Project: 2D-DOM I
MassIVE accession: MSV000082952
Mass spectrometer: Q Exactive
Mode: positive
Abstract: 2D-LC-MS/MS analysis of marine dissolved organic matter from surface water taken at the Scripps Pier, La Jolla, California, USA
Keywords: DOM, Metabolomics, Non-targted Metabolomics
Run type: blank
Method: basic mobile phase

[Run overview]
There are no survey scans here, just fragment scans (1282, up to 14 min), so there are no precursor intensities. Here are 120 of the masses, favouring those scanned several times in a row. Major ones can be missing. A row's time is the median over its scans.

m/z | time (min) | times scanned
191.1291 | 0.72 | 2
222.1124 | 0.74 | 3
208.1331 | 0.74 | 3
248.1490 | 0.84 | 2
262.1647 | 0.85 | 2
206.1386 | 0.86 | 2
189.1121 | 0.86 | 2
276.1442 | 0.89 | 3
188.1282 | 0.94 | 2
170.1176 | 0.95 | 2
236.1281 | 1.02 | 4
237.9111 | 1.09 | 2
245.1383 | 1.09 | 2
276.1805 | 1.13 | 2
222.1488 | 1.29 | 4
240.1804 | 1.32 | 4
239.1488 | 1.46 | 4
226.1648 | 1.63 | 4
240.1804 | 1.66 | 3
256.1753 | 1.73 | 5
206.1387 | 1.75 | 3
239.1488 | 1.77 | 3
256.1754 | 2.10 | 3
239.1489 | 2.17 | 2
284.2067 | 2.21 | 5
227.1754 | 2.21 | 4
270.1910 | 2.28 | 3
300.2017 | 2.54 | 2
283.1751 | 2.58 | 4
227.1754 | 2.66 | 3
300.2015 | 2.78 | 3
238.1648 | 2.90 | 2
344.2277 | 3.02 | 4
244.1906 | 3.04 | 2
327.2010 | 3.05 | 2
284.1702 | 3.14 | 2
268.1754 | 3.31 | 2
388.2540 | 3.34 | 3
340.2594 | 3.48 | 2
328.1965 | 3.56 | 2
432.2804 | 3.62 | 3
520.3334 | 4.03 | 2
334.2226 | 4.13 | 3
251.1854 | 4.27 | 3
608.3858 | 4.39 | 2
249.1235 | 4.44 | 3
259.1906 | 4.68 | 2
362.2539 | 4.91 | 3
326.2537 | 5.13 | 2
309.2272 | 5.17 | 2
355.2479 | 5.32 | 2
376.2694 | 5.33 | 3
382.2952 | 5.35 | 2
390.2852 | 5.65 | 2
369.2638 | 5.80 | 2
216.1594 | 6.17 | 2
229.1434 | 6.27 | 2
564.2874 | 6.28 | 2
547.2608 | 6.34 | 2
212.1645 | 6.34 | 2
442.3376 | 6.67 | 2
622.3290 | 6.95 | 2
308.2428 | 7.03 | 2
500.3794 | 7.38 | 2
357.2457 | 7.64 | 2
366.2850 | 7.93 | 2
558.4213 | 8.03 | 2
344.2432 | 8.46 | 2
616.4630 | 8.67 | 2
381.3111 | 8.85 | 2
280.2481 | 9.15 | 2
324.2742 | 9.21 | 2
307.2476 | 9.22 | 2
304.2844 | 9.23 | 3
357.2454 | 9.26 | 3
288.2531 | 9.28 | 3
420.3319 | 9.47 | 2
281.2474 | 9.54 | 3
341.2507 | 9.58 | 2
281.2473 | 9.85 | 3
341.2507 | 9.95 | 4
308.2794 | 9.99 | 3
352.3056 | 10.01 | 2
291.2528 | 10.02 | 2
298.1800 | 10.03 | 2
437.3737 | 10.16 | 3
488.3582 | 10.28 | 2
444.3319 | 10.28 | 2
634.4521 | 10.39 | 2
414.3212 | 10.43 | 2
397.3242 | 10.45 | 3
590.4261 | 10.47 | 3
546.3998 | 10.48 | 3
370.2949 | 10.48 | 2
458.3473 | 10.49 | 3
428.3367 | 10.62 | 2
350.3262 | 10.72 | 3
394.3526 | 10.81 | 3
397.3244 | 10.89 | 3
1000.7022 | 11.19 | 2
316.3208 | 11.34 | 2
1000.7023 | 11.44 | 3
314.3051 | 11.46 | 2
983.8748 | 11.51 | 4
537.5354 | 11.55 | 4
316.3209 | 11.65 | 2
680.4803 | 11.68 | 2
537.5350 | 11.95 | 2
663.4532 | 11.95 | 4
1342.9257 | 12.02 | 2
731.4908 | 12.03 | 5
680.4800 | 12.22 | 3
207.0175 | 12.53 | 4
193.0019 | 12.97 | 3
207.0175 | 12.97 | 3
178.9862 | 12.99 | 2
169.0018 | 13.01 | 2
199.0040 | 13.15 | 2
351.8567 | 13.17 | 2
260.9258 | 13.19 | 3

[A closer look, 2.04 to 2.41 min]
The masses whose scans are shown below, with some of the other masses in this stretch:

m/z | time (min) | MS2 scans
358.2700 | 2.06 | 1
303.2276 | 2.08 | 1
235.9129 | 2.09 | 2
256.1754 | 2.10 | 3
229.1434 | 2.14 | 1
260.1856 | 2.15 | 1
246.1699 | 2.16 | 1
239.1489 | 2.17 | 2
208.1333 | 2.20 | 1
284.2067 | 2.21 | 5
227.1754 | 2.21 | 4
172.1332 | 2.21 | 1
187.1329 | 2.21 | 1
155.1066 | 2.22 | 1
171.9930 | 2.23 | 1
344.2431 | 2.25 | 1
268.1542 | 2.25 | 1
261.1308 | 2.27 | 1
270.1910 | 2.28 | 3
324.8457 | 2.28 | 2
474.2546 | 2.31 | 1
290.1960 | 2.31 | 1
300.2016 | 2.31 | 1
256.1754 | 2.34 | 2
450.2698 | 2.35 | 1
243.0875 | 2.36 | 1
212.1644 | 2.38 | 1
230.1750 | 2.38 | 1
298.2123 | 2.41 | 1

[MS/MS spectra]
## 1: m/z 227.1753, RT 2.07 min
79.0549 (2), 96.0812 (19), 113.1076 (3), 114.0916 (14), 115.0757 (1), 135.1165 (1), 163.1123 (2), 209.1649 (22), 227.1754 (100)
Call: Composition C12H23N2O2+; not identified further. Estimated probability 0.99.
Assigned peaks: 79.0549 C6H7+; 96.0812 C6H10N+; 113.1076 C6H13N2+; 114.0916 C6H12NO+; 115.0757 C6H11O2+; 135.1165 C10H15+ (loss of C2H8N2O2); 163.1123 C11H15O+; 209.1649 C12H21N2O+ (loss of H2O); 227.1754 precursor

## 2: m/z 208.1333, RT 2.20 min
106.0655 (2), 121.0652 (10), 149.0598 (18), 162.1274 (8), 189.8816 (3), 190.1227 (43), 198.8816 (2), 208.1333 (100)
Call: Composition C12H18NO2+; not identified further. Estimated probability 1.00.
Assigned peaks: 106.0655 C7H8N+; 121.0652 C8H9O+ (loss of C4H9NO); 149.0598 C9H9O2+ (loss of C3H9N); 162.1274 C11H16N+ (loss of CH2O2); 190.1227 C12H16NO+ (loss of H2O); 208.1333 precursor

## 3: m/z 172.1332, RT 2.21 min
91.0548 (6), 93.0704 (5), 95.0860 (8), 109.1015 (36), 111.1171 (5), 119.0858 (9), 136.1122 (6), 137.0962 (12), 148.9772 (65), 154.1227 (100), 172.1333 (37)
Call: Composition C9H18NO2+; not identified further. Estimated probability 1.00.
Assigned peaks: 91.0548 C7H7+; 93.0704 C7H9+; 95.0860 C7H11+ (loss of C2H7NO2); 109.1015 C8H13+ (loss of CH5NO2); 111.1171 C8H15+ (loss of CH3NO2); 119.0858 C9H11+ (loss of 2 H2O + NH3); 136.1122 C9H14N+ (loss of 2 H2O); 137.0962 C9H13O+ (loss of H2O + NH3); 154.1227 C9H16NO+ (loss of H2O); 172.1333 precursor

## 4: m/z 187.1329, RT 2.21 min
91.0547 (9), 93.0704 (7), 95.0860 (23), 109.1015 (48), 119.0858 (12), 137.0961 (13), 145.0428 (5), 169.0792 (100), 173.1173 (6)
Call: Tentative composition C10H19O3+. May be an in-source fragment. Some main peaks are unassigned, so the spectrum may be mixed.

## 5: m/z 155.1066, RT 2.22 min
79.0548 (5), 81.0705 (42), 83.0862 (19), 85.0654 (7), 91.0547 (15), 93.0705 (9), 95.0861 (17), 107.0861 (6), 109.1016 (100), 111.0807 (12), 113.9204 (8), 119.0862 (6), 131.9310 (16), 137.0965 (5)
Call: Ion C9H15O2+, likely [M+H]+ of C9H14O2; structure open. Estimated probability 0.89.
Chance of each structure for C9H14O2 [M+H]+: 3-ethyl-2-ethylidenepentanedial, CC=C(C=O)C(CC)CC=O: 0.06; 5,5-dimethyl-3-methylideneoxepan-2-one, C=C1CC(C)(C)CCOC1=O: 0.03; 3-methylidene-4-propan-2-yloxan-2-one, C=C1C(=O)OCCC1C(C)C: 0.03; none of these: 0.88
Assigned peaks: 79.0548 C6H7+ (loss of C3H8O2); 81.0705 C6H9+ (loss of C3H6O2); 83.0862 C6H11+ (loss of C3H4O2); 85.0654 C5H9O+ (loss of C4H6O); 91.0547 C7H7+; 93.0705 C7H9+ (loss of C2H6O2); 95.0861 C7H11+ (loss of C2H4O2); 107.0861 C8H11+ (loss of CH4O2); 109.1016 C8H13+ (loss of CH2O2); 111.0807 C7H11O+ (loss of C2H4O); 119.0862 C9H11+ (loss of 2 H2O); 137.0965 C9H13O+ (loss of H2O)

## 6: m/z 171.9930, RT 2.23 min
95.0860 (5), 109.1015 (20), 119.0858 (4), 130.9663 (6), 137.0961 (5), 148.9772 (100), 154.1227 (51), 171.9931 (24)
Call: Unassigned.

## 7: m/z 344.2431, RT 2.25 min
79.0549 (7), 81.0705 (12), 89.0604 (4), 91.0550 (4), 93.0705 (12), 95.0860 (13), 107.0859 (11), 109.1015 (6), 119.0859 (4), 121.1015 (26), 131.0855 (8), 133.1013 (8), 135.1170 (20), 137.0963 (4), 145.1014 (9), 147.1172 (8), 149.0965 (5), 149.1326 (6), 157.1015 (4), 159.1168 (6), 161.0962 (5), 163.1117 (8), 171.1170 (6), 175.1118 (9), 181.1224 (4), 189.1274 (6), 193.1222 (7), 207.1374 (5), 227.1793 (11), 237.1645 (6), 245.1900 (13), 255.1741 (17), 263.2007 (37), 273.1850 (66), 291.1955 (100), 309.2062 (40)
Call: Ion C18H34NO5+, likely [M+NH4]+ of C18H30O5; structure open. Estimated probability 0.98.
Assigned peaks: 79.0549 C6H7+; 81.0705 C6H9+; 91.0550 C7H7+; 93.0705 C7H9+; 95.0860 C7H11+; 107.0859 C8H11+; 109.1015 C8H13+; 119.0859 C9H11+; 121.1015 C9H13+; 131.0855 C10H11+; 133.1013 C10H13+; 135.1170 C10H15+; 137.0963 C9H13O+; 145.1014 C11H13+; 147.1172 C11H15+; 149.0965 C10H13O+; 149.1326 C11H17+; 157.1015 C12H13+; 159.1168 C12H15+; 161.0962 C11H13O+; 163.1117 C11H15O+; 171.1170 C13H15+; 175.1118 C12H15O+; 181.1224 C11H17O2+; 189.1274 C13H17O+; 227.1793 C17H23+; 245.1900 C17H25O+; 255.1741 C18H23O+; 263.2007 C17H27O2+; 273.1850 C18H25O2+; 291.1955 C18H27O3+ (loss of 2 H2O + NH3); 309.2062 C18H29O4+ (loss of H2O + NH3)

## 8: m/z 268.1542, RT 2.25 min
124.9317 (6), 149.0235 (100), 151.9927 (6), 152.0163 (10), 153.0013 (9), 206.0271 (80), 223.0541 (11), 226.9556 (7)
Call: Tentative composition C14H22NO4+. Some main peaks are unassigned, so the spectrum may be mixed.

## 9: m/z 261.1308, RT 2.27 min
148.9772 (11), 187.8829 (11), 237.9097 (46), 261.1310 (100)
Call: Composition C10H22NaO6+; not identified further. Another ion of the same compound would help confirm this.

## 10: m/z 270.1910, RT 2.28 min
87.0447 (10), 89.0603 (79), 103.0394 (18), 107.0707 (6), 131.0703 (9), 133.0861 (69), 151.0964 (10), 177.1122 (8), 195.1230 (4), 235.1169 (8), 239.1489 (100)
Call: Tentatively 2,5,8,11,14-Pentaoxahexadecan-16-ol, COCCOCCOCCOCCOCCO (C11H24O6, [M+NH4]+). This scan alone may not settle the call. Estimated probability 0.53.
Chance of each structure for C11H24O6 [M+NH4]+: 2,5,8,11,14-Pentaoxahexadecan-16-ol, COCCOCCOCCOCCOCCO: 0.53; none of these: 0.47
Assigned peaks: 87.0447 C4H7O2+; 89.0603 C4H9O2+; 103.0394 C4H7O3+; 107.0707 C4H11O3+; 131.0703 C6H11O3+; 133.0861 C6H13O3+; 151.0964 C6H15O4+; 177.1122 C8H17O4+; 195.1230 C8H19O5+ (loss of C3H9NO); 239.1489 C10H23O6+ (loss of CH5N)

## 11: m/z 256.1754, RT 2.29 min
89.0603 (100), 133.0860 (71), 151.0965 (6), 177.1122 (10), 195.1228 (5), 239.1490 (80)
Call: Best structure, with high confidence: pentaethylene glycol, OCCOCCOCCOCCOCCO (C10H22O6, [M+NH4]+). Estimated probability 0.91.
Chance of each structure for C10H22O6 [M+NH4]+: pentaethylene glycol, OCCOCCOCCOCCOCCO: 0.91; none of these: 0.09
Assigned peaks: 89.0603 C4H9O2+ (piece *CCOCCO); 133.0860 C6H13O3+ (piece *CCOCCOCCO); 151.0965 C6H15O4+ (piece *OCCOCCOCCO); 177.1122 C8H17O4+ (piece *CCOCCOCCOCCO); 195.1228 C8H19O5+ (piece *OCCOCCOCCOCCO); 239.1490 C10H23O6+ (loss of NH3)

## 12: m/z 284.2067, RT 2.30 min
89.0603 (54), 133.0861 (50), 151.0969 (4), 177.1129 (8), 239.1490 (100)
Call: Tentatively 3,6,9,12,15-Pentaoxaheptadecan-1-ol, CCOCCOCCOCCOCCOCCO (C12H26O6, [M+NH4]+). Estimated probability 0.55.
Chance of each structure for C12H26O6 [M+NH4]+: 3,6,9,12,15-Pentaoxaheptadecan-1-ol, CCOCCOCCOCCOCCOCCO: 0.55; none of these: 0.45
Assigned peaks: 89.0603 C4H9O2+; 133.0861 C6H13O3+; 151.0969 C6H15O4+; 239.1490 C10H23O6+ (loss of C2H7N)

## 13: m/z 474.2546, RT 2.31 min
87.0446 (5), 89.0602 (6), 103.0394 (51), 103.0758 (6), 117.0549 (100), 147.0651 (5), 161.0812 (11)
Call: Likely COC(=O)COCCOCCOCCOCCOCCOCCOCCOCC(=O)O (C19H36O12, [M+NH4]+). Estimated probability 0.72.
Chance of each structure for C19H36O12 [M+NH4]+: COC(=O)COCCOCCOCCOCCOCCOCCOCCOCC(=O)O: 0.72; none of these: 0.28
Assigned peaks: 87.0446 C4H7O2+; 89.0602 C4H9O2+; 103.0394 C4H7O3+; 103.0758 C5H11O2+; 117.0549 C5H9O3+ (piece *CCOCC(=O)OC); 147.0651 C6H11O4+; 161.0812 C7H13O4+ (piece *CCOCCOCC(=O)OC)

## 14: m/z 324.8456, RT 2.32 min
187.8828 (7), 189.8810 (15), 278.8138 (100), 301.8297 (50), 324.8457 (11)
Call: Reads as inorganic or metal-containing ion. Estimated probability 0.80.

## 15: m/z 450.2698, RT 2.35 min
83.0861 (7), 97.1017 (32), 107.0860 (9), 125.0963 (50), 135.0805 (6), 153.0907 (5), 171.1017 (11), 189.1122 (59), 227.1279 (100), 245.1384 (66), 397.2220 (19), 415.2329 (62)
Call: Tentative composition C21H40NO9+.
Assigned peaks: 83.0861 C6H11+; 97.1017 C7H13+; 107.0860 C8H11+; 125.0963 C8H13O+; 135.0805 C9H11O+; 153.0907 C9H13O2+; 171.1017 C9H15O3+; 189.1122 C9H17O4+; 227.1279 C12H19O4+; 245.1384 C12H21O5+; 397.2220 C21H33O7+ (loss of 2 H2O + NH3); 415.2329 C21H35O8+ (loss of H2O + NH3)

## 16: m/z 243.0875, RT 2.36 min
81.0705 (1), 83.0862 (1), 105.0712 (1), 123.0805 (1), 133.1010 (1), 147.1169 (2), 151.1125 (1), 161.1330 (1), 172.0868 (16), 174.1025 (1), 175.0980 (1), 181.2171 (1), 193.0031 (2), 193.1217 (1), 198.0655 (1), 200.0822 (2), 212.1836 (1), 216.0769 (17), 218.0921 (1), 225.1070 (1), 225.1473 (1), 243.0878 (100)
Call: Tentatively lumichrome, Cc1cc2nc3[nH]c(=O)[nH]c(=O)c3nc2cc1C or a related isomer (C12H10N4O2, [M+H]+). The call may need more than this one scan. Estimated probability 0.60.
Chance of each structure for C12H10N4O2 [M+H]+: lumichrome, Cc1cc2nc3[nH]c(=O)[nH]c(=O)c3nc2cc1C: 0.42; 8,9-dimethyl-1H-pyrimido[5,4-c]cinnoline-2,4-dione, Cc1cc2nnc3c(=O)[nH]c(=O)[nH]c3c2cc1C: 0.04; Cc1cc2nc3[nH]c(=O)c(=O)[nH]c3nc2cc1C: 0.04; none of these: 0.50
Assigned peaks: 172.0868 C10H10N3+ (loss of C2HNO2); 200.0822 C11H10N3O+ (loss of HNCO); 216.0769 C11H10N3O2+ (loss of HCN); 243.0878 precursor

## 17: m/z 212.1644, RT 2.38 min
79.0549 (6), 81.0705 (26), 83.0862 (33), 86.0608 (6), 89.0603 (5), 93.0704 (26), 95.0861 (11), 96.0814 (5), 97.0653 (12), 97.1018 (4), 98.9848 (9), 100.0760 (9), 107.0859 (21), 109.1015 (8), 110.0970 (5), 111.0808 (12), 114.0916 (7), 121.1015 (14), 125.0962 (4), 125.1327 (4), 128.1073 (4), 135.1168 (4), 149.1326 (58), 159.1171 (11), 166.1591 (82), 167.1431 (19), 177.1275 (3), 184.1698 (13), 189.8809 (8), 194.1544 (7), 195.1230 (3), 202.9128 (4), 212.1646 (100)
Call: Composition C12H22NO2+; not identified further. Estimated probability 1.00.
Assigned peaks: 79.0549 C6H7+; 81.0705 C6H9+; 83.0862 C6H11+; 86.0608 C4H8NO+; 93.0704 C7H9+; 95.0861 C7H11+; 96.0814 C6H10N+; 97.0653 C6H9O+; 97.1018 C7H13+; 100.0760 C5H10NO+; 107.0859 C8H11+; 109.1015 C8H13+; 110.0970 C7H12N+; 111.0808 C7H11O+; 114.0916 C6H12NO+ (loss of C6H10O); 121.1015 C9H13+ (loss of C3H9NO2); 125.0962 C8H13O+ (loss of C4H9NO); 125.1327 C9H17+ (loss of C3H5NO2); 128.1073 C7H14NO+ (loss of C5H8O); 135.1168 C10H15+ (loss of C2H7NO2); 149.1326 C11H17+ (loss of CH5NO2); 159.1171 C12H15+ (loss of 2 H2O + NH3); 166.1591 C11H20N+ (loss of CH2O2); 167.1431 C11H19O+ (loss of CH3NO); 177.1275 C12H17O+ (loss of H2O + NH3); 184.1698 C11H22NO+ (loss of CO); 194.1544 C12H20NO+ (loss of H2O); 212.1646 precursor

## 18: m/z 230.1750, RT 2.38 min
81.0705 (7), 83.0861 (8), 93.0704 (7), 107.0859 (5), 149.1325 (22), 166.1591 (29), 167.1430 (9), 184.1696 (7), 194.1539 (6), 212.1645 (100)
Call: Ion C12H24NO3+, likely [M+H]+ of C12H23NO3; structure open. Estimated probability 0.98.
Chance of each structure for C12H23NO3 [M+H]+: 12-amino-12-oxododecanoic acid, NC(=O)CCCCCCCCCCC(=O)O (in silico): 0.21; none of these: 0.79
Assigned peaks: 81.0705 C6H9+; 83.0861 C6H11+; 93.0704 C7H9+; 107.0859 C8H11+; 149.1325 C11H17+; 166.1591 C11H20N+ (loss of CH2O2 + H2O); 167.1430 C11H19O+ (loss of CH5NO2); 184.1696 C11H22NO+ (loss of CH2O2); 194.1539 C12H20NO+ (loss of 2 H2O); 212.1645 C12H22NO2+ (loss of H2O)

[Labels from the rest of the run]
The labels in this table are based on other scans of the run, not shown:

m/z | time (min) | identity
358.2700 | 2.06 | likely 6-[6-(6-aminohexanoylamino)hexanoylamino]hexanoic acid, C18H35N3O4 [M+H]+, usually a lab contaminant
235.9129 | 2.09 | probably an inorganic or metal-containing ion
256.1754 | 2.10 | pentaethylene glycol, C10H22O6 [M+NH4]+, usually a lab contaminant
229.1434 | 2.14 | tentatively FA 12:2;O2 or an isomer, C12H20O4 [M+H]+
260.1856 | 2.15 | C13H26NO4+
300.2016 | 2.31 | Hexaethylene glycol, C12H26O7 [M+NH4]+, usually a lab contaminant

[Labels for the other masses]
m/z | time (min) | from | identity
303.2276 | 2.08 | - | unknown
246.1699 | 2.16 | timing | probably [M+NH4]+ of the molecule that gives 229.1434 (tentatively FA 12:2;O2 or an isomer)
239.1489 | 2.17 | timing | probably [M+H]+ of the molecule that gives 256.1754 (pentaethylene glycol), usually a lab contaminant
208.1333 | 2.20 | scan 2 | C12H18NO2+
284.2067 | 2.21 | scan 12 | tentatively 3,6,9,12,15-Pentaoxaheptadecan-1-ol, C12H26O6 [M+NH4]+, usually a lab contaminant
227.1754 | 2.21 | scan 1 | C12H23N2O2+
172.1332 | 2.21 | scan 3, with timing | probably [M+NH4]+ of the molecule that gives 155.1066 (C9H14O2)
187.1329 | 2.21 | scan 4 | tentatively C10H19O3+ (the spectrum may be mixed)
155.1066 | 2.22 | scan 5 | probably C9H14O2 [M+H]+
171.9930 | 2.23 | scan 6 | unknown
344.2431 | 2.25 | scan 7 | probably C18H30O5 [M+NH4]+
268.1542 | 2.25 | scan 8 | tentatively C14H22NO4+ (the spectrum may be mixed)
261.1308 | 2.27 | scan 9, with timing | probably [M+Na]+ of the molecule that gives 256.1754 (pentaethylene glycol), usually a lab contaminant
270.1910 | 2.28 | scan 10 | tentatively 2,5,8,11,14-Pentaoxahexadecan-16-ol, C11H24O6 [M+NH4]+, usually a lab contaminant
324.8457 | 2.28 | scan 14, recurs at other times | probably an inorganic or metal-containing ion (perhaps background, or a peak's tail)
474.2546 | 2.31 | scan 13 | likely COC(=O)COCCOCCOCCOCCOCCOCCOCCOCC(=O)O, C19H36O12 [M+NH4]+, usually a lab contaminant
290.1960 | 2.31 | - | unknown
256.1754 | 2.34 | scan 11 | pentaethylene glycol, C10H22O6 [M+NH4]+, usually a lab contaminant
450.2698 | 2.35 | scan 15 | tentatively C21H40NO9+
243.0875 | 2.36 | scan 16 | tentatively lumichrome or an isomer, C12H10N4O2 [M+H]+
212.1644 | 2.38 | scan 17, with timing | probably [M+H-H2O]+ of the molecule that gives 230.1750 (C12H23NO3)
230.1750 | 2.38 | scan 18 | probably C12H23NO3 [M+H]+
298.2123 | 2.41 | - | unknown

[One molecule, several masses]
- At 2.10 min, 2 masses probably come from one molecule, pentaethylene glycol (C10H22O6), usually a lab contaminant: 256.1754 [M+NH4]+ and 239.1489 [M+H]+.
- At 2.14 min, 2 masses probably come from one molecule, tentatively FA 12:2;O2 or an isomer (C12H20O4): 229.1434 [M+H]+ and 246.1699 [M+NH4]+.
- At 2.22 min, 2 masses probably come from one molecule, C9H14O2: 155.1066 [M+H]+ and 172.1332 [M+NH4]+.
- At 2.34 min, 2 masses probably come from one molecule, pentaethylene glycol (C10H22O6), usually a lab contaminant: 256.1754 [M+NH4]+ and 261.1308 [M+Na]+.
- At 2.38 min, 2 masses probably come from one molecule, C12H23NO3: 230.1750 [M+H]+ and 212.1644 [M+H-H2O]+.